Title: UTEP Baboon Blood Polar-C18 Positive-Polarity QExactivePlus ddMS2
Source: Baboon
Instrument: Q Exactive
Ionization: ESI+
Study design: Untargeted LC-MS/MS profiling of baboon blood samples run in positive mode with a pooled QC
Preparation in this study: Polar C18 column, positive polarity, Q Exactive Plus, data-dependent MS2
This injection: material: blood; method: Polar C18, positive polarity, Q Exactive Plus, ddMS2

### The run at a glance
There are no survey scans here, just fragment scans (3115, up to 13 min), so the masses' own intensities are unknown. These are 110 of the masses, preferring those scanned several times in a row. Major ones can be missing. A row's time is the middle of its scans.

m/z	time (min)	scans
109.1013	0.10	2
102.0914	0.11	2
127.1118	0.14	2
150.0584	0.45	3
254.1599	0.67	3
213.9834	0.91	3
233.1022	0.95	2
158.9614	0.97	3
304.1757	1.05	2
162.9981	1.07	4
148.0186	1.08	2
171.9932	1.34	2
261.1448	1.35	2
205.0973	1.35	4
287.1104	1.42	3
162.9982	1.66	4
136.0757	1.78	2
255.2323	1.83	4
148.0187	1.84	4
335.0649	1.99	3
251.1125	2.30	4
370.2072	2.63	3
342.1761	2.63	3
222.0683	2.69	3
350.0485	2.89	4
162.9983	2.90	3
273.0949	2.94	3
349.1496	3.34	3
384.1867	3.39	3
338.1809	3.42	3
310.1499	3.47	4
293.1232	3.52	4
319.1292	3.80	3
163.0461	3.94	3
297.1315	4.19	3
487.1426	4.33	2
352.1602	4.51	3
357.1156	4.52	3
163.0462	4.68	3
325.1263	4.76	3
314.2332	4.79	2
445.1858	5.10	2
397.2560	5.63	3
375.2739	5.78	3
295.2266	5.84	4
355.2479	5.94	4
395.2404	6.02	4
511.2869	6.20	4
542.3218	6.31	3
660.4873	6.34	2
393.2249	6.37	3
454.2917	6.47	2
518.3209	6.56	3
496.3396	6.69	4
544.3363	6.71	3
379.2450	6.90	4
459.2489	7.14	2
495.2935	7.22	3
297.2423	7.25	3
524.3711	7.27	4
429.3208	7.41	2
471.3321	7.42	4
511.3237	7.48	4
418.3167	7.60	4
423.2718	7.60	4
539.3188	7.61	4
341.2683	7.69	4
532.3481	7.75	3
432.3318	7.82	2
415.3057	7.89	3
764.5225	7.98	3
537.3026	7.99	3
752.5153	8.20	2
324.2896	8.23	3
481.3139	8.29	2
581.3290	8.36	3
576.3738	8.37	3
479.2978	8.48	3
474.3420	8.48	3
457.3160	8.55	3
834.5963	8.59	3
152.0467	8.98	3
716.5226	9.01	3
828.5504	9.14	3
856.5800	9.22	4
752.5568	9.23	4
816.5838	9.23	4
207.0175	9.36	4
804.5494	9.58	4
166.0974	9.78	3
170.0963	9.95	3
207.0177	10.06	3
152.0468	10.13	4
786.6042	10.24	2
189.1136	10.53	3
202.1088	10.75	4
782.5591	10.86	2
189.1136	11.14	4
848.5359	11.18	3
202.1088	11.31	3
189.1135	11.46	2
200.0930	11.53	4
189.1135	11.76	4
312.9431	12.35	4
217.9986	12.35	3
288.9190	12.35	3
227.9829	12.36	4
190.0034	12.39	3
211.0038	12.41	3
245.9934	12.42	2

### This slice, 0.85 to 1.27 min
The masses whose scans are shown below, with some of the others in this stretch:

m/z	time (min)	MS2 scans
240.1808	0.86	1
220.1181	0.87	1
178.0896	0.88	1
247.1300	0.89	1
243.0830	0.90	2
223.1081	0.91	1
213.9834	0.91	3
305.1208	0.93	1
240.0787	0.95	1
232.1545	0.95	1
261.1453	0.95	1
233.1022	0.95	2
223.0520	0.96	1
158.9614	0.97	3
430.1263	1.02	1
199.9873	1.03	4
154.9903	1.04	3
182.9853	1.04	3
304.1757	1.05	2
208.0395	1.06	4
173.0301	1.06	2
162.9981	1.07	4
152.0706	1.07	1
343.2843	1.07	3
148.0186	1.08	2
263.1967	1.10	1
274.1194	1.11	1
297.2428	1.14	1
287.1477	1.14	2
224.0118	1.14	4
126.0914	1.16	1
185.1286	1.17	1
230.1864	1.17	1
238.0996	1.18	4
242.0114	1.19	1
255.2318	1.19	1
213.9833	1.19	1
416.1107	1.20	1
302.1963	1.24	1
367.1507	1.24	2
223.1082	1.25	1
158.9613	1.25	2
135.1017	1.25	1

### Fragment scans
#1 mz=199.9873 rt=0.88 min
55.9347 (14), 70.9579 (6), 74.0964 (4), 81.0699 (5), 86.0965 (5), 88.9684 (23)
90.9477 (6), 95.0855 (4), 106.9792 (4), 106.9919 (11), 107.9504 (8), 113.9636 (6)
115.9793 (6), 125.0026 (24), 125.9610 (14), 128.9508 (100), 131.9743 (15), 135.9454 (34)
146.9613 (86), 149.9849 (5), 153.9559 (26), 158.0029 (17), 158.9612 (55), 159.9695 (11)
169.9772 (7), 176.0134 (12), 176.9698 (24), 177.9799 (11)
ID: Likely inorganic or metal-containing ion.

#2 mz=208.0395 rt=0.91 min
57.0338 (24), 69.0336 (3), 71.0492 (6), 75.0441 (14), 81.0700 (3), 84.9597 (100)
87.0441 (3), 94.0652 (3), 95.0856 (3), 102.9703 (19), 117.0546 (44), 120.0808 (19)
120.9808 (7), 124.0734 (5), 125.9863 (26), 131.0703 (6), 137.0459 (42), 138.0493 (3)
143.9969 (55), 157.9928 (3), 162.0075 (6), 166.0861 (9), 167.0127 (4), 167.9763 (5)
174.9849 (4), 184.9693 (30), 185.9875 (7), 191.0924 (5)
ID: Fragments with one fitting formula: 137.0459 C5H5N4O+, 131.0703 C6H11O3+, 117.0546 C5H9O3+, 75.0441 C3H7O2+, 71.0492 C4H7O+, 57.0338 C3H5O+.

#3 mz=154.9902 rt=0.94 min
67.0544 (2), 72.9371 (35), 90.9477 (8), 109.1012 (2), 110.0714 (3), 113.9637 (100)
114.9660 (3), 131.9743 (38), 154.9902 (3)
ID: Likely inorganic or metal-containing ion.

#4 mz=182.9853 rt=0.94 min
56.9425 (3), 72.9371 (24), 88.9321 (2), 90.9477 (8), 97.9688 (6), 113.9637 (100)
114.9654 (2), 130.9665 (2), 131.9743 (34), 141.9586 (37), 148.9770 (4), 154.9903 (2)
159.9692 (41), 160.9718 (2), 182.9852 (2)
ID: Likely inorganic or metal-containing ion.

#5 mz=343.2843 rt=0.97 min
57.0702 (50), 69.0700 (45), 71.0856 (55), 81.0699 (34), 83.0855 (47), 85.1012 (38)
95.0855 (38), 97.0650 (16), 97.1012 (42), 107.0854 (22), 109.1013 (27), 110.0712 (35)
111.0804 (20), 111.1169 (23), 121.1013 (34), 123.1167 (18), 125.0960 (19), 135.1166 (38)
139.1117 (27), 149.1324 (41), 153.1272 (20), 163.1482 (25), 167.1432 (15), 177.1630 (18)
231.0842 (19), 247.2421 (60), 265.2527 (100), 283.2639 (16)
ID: Neutral losses: C2H4O2 to 283.2639. Fragments with one fitting formula: 167.1432 C11H19O+, 153.1272 C10H17O+, 139.1117 C9H15O+, 135.1166 C10H15+, 125.0960 C8H13O+, 123.1167 C9H15+, 121.1013 C9H13+, 111.1169 C8H15+, 111.0804 C7H11O+, 110.0712 C5H8N3+, 109.1013 C8H13+, 107.0854 C8H11+, 97.1012 C7H13+, 97.0650 C6H9O+, 95.0855 C7H11+, 85.1012 C6H13+, 83.0855 C6H11+, 81.0699 C6H9+, 71.0856 C5H11+, 69.0700 C5H9+, 57.0702 C4H9+. Often a marker: 110.0712 (histidine immonium); isomers are possible.

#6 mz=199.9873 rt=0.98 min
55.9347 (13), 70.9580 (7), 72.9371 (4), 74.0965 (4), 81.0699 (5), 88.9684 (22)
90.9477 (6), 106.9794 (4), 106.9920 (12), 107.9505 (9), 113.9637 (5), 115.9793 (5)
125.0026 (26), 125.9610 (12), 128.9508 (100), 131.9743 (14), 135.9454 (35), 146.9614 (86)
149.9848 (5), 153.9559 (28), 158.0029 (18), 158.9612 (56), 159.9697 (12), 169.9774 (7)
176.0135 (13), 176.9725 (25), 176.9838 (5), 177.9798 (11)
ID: Likely inorganic or metal-containing ion.

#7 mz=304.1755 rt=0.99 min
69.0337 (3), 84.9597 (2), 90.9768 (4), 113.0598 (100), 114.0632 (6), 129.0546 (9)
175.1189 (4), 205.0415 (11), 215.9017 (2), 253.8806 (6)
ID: [M+NH4]+ of C14H22O6; best candidate, uncertain: C=C(C)C(=O)OCCOCCOCCOC(=O)C(=C)C. A better scan would help confirm this.
Annotated peaks: 129.0546 C6H9O3+ | 113.0598 C6H9O2+
Chance of each structure for C14H22O6 [M+NH4]+: C=C(C)C(=O)OCCOCCOCCOC(=O)C(=C)C (69%) | other (31%)

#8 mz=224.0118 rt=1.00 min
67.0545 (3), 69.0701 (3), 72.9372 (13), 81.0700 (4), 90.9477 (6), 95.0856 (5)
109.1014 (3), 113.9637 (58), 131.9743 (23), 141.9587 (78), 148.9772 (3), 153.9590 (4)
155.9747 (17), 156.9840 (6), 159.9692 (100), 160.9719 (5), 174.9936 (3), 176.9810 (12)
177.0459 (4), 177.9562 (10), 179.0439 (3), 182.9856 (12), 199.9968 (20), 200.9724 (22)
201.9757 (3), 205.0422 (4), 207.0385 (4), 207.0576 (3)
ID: Likely inorganic or metal-containing ion.

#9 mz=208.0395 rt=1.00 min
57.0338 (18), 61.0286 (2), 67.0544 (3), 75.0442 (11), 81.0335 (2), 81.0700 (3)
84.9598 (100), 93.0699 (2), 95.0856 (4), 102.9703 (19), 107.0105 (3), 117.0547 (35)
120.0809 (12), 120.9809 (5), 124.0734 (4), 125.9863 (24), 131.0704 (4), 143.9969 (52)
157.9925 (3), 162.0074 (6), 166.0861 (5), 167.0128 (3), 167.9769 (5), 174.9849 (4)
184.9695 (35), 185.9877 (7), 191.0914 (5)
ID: Fragments with one fitting formula: 117.0547 C5H9O3+, 75.0442 C3H7O2+, 57.0338 C3H5O+.

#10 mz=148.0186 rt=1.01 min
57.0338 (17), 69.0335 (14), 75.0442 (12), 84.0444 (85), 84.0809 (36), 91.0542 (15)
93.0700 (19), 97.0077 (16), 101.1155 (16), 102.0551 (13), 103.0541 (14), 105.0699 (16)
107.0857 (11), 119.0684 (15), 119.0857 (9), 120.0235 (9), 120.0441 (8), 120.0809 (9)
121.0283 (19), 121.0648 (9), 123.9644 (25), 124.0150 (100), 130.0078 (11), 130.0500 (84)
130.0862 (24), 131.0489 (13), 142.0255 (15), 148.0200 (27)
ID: Neutral losses: H2O to 130.0078. Fragments with one fitting formula: 75.0442 C3H7O2+, 69.0335 C4H5O+, 57.0338 C3H5O+.

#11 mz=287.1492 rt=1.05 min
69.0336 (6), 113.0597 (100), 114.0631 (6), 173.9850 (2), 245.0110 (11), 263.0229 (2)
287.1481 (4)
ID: [M+H]+ of C14H22O6; best candidate, uncertain: C=C(C)C(=O)OCCOCCOCCOC(=O)C(=C)C. A better scan would help confirm this.
Annotated peaks: 287.1481 C14H23O6+ (precursor) | 113.0597 C6H9O2+ | 69.0336 C4H5O+
Chance of each structure for C14H22O6 [M+H]+: C=C(C)C(=O)OCCOCCOCCOC(=O)C(=C)C (68%) | other (32%)

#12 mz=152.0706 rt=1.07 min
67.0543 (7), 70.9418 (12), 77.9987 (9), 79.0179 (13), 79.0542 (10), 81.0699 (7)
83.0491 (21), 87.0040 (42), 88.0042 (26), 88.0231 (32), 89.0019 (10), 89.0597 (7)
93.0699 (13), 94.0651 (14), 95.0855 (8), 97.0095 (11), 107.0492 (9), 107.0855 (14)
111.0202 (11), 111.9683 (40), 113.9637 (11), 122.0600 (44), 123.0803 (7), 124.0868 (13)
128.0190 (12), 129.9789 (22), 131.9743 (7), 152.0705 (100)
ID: Best ion formula, uncertain: C8H10NO2+. Much of the strong signal is not assigned to this ion.

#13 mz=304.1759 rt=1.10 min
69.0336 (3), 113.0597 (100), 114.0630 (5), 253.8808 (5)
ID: C14H26NO6+; most likely C14H22O6 as [M+NH4]+. No structure assigned.
Annotated peaks: 113.0597 C6H9O2+
Chance of each structure for C14H22O6 [M+NH4]+: C=C(C)C(=O)OCCOCCOCCOC(=O)C(=C)C (61%) | other (39%)

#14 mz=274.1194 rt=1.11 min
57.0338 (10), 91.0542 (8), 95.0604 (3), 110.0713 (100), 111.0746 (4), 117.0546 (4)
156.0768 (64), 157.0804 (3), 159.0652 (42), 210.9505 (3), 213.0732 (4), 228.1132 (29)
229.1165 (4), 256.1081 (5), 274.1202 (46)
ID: [M+H]+ of C14H15N3O3; best candidate, uncertain: O=C(Cc1ccccc1)NC(Cc1cnc[nH]1)C(=O)O. Likely class: Carboxylic acids and derivatives.
Annotated peaks: 274.1202 C14H16N3O3+ (precursor) | 256.1081 C14H14N3O2+ (H2O lost) | 228.1132 C13H14N3O+ (CH2O2 lost) | 156.0768 C6H10N3O2+ | 117.0546 C5H9O3+ | 110.0713 C5H8N3+ | 91.0542 C7H7+ | 57.0338 C3H5O+
Chance of each structure for C14H15N3O3 [M+H]+: O=C(Cc1ccccc1)NC(Cc1cnc[nH]1)C(=O)O (61%) | other (39%)

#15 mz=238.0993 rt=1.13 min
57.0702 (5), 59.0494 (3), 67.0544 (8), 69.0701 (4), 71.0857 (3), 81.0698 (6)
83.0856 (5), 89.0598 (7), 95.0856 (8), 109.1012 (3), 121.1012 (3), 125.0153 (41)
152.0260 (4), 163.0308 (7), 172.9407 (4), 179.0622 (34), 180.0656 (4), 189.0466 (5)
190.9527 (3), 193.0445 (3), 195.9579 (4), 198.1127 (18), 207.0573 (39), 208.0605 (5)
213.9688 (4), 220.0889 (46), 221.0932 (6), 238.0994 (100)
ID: Likely Ketamine, CNC1(c2ccccc2Cl)CCCCC1=O (C13H16ClNO, [M+H]+). Likely class: Benzene and substituted derivatives.
Annotated peaks: 238.0994 C13H17ClNO+ (precursor) | 220.0889 C13H15ClN+ (H2O lost) | 207.0573 C12H12ClO+ (CH5N lost) | 189.0466 C12H10Cl+ | 179.0622 C11H12Cl+ (C2H5NO lost) | 163.0308 C10H8Cl+ (C3H9NO lost) | 152.0260 C8H7ClN+ (C5H10O lost) | 125.0153 C7H6Cl+ chlorobenzyl | 121.1012 C9H13+ | 109.1012 C8H13+ | 95.0856 C7H11+ | 83.0856 C6H11+ | 81.0698 C6H9+ | 71.0857 C5H11+ | 69.0701 C5H9+ | 67.0544 C5H7+ | 59.0494 C3H7O+ | 57.0702 C4H9+
Chance of each structure for C13H16ClNO [M+H]+: Ketamine, CNC1(c2ccccc2Cl)CCCCC1=O (81%) | 1-(2-Chloro-N-methylbenzimidoyl)cyclopentanol, CN=C(c1ccccc1Cl)C1(O)CCCC1 (5%) | 1-(2-chlorophenyl)-2-methyliminocyclohexan-1-ol, CN=C1CCCCC1(O)c1ccccc1Cl (4%) | other (10%)

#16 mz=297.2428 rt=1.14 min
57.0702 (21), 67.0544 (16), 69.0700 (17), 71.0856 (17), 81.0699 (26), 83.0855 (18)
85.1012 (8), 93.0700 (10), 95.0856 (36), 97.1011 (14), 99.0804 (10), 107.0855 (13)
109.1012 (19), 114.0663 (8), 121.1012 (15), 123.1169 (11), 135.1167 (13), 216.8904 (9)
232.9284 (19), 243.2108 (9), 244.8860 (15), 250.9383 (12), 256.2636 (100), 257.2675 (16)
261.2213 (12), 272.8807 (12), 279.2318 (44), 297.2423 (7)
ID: The ion is C18H33O3+.
Annotated peaks: 297.2423 C18H33O3+ (precursor) | 279.2318 C18H31O2+ (H2O lost) | 261.2213 C18H29O+ (2 H2O lost) | 243.2108 C18H27+ (3 H2O lost) | 135.1167 C10H15+ | 123.1169 C9H15+ | 121.1012 C9H13+ | 109.1012 C8H13+ | 107.0855 C8H11+ | 99.0804 C6H11O+ | 97.1011 C7H13+ | 95.0856 C7H11+ | 93.0700 C7H9+ | 85.1012 C6H13+ | 83.0855 C6H11+ | 81.0699 C6H9+ | 71.0856 C5H11+ | 69.0700 C5H9+ | 67.0544 C5H7+ | 57.0702 C4H9+

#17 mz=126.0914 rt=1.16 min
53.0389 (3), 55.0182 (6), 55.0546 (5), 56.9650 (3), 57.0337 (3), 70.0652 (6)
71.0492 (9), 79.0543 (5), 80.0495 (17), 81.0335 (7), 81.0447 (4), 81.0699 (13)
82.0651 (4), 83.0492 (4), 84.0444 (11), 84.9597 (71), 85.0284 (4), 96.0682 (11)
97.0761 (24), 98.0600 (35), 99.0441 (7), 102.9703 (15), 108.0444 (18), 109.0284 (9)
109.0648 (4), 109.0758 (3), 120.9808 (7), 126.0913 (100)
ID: The ion is C7H12NO+. Possibly formed in the source.

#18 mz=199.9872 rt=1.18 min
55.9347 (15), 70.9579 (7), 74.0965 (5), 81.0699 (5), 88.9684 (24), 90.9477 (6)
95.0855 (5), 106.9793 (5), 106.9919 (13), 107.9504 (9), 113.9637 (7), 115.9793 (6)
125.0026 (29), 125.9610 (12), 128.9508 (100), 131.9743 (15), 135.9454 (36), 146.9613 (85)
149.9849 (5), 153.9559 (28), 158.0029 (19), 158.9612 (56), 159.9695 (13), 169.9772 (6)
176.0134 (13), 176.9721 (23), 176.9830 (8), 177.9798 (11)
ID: Likely inorganic or metal-containing ion.

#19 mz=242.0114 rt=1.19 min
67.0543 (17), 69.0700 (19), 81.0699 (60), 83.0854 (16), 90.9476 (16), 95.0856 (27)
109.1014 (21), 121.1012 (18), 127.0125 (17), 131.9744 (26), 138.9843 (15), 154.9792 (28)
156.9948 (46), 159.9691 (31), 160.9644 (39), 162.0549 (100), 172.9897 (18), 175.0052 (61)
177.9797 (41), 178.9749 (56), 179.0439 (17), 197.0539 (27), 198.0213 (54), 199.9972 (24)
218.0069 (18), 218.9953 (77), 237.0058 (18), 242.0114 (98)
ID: Neutral losses: CO2 to 198.0213, SO3 to 162.0549. Fragments with one fitting formula: 67.0543 C5H7+.

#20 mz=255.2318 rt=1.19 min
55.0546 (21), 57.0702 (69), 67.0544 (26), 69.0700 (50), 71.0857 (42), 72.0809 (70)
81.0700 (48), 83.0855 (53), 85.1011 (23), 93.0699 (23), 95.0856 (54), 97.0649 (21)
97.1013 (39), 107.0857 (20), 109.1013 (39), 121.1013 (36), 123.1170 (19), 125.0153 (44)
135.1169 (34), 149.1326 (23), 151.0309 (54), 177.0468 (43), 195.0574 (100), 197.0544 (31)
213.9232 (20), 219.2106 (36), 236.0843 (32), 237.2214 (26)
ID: The ion is C16H31O2+. Likely class: Fatty Acyls.
Annotated peaks: 237.2214 C16H29O+ (H2O lost) | 219.2106 C16H27+ (2 H2O lost) | 135.1169 C10H15+ | 123.1170 C9H15+ | 121.1013 C9H13+ | 109.1013 C8H13+ | 107.0857 C8H11+ | 97.1013 C7H13+ | 97.0649 C6H9O+ | 95.0856 C7H11+ | 93.0699 C7H9+ | 85.1011 C6H13+ | 83.0855 C6H11+ | 81.0700 C6H9+ | 71.0857 C5H11+ | 69.0700 C5H9+ | 67.0544 C5H7+ | 57.0702 C4H9+ | 55.0546 C4H7+

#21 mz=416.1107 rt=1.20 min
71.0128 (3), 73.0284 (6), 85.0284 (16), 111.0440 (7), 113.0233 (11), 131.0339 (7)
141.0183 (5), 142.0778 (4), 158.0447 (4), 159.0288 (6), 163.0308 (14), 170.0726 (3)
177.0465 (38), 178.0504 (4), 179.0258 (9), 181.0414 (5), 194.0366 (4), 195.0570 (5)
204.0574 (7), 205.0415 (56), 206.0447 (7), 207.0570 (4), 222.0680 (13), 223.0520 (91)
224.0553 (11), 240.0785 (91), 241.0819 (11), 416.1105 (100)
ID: Best ion formula, uncertain: C18H23ClNO8+. Likely class: Organooxygen compounds.
Annotated peaks: 416.1105 C18H23ClNO8+ (precursor) | 240.0785 C12H15ClNO2+ | 223.0520 C12H12ClO2+ | 222.0680 C12H13ClNO+ | 207.0570 C12H12ClO+ | 205.0415 C12H10ClO+ | 204.0574 C12H11ClN+ | 195.0570 C11H12ClO+ | 194.0366 C10H9ClNO+ | 181.0414 C10H10ClO+ | 179.0258 C10H8ClO+ | 177.0465 C11H10Cl+ | 163.0308 C10H8Cl+ | 159.0288 C6H7O5+ | 158.0447 C6H8NO4+ | 141.0183 C6H5O4+ | 131.0339 C5H7O4+ | 113.0233 C5H5O3+ | 111.0440 C6H7O2+ | 85.0284 C4H5O2+ | 73.0284 C3H5O2+
Chance of each structure for C18H22ClNO8 [M+H]+: NC1(c2ccccc2Cl)CCCC(OC2OC(C(=O)O)C(O)C(O)C2O)C1=O (in silico) (14%) | other (86%)

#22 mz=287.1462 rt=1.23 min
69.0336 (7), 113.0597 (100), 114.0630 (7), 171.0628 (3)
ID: Formula candidates: C12H24NaO6+, score 0.18. Fragments with one fitting formula: 69.0336 C4H5O+.

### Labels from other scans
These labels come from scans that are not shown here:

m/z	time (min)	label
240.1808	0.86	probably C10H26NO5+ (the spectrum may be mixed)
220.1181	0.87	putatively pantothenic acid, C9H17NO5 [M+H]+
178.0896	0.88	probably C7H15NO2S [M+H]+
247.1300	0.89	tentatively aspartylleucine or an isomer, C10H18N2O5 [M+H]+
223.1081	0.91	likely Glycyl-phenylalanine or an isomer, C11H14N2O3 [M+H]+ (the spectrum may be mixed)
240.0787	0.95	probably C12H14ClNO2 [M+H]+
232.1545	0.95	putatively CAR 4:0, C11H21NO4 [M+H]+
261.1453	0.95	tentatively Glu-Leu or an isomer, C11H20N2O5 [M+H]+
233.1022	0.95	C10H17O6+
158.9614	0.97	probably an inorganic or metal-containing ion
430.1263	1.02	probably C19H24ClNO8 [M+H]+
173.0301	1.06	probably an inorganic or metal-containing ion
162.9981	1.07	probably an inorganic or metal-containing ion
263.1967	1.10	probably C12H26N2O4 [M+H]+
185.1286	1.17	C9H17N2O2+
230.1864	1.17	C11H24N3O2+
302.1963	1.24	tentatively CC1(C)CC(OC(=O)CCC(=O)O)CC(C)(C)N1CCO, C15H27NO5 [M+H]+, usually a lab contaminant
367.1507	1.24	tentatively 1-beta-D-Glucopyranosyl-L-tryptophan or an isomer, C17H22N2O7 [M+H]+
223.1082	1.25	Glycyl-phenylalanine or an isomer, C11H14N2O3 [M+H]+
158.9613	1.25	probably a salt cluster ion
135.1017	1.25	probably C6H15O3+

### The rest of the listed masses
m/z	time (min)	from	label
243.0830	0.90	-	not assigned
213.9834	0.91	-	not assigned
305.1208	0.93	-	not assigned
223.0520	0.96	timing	probably [M+H-NH3]+ of the molecule that gives 240.0787 (C12H14ClNO2)
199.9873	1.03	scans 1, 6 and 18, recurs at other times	probably an inorganic or metal-containing ion (perhaps background, or a peak's tail)
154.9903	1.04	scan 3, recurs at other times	probably an inorganic or metal-containing ion (perhaps background, or a peak's tail)
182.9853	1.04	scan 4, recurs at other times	probably an inorganic or metal-containing ion (perhaps background, or a peak's tail)
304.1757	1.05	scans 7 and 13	tentatively C=C(C)C(=O)OCCOCCOCCOC(=O)C(=C)C, C14H22O6 [M+NH4]+, usually a lab contaminant
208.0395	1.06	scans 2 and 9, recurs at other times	not assigned (perhaps background, or a peak's tail)
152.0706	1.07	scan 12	tentatively C8H10NO2+ (the spectrum may be mixed)
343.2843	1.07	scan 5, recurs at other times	not assigned (perhaps background, or a peak's tail)
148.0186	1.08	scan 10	not assigned
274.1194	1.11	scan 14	tentatively O=C(Cc1ccccc1)NC(Cc1cnc[nH]1)C(=O)O, C14H15N3O3 [M+H]+
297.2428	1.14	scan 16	C18H33O3+
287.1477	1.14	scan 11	tentatively C=C(C)C(=O)OCCOCCOCCOC(=O)C(=C)C, C14H22O6 [M+H]+, usually a lab contaminant
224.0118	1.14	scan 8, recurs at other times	probably an inorganic or metal-containing ion (perhaps background, or a peak's tail)
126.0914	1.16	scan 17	probably C7H12NO+
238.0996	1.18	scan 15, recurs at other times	likely Ketamine, C13H16ClNO [M+H]+ (perhaps background, or a peak's tail)
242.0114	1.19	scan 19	not assigned
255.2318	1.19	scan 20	C16H31O2+
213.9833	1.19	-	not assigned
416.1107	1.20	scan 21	tentatively C18H23ClNO8+

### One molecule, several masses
- At 0.95 min, 2 masses probably come from one molecule, C12H14ClNO2: 240.0787 [M+H]+ and 223.0520 [M+H-NH3]+.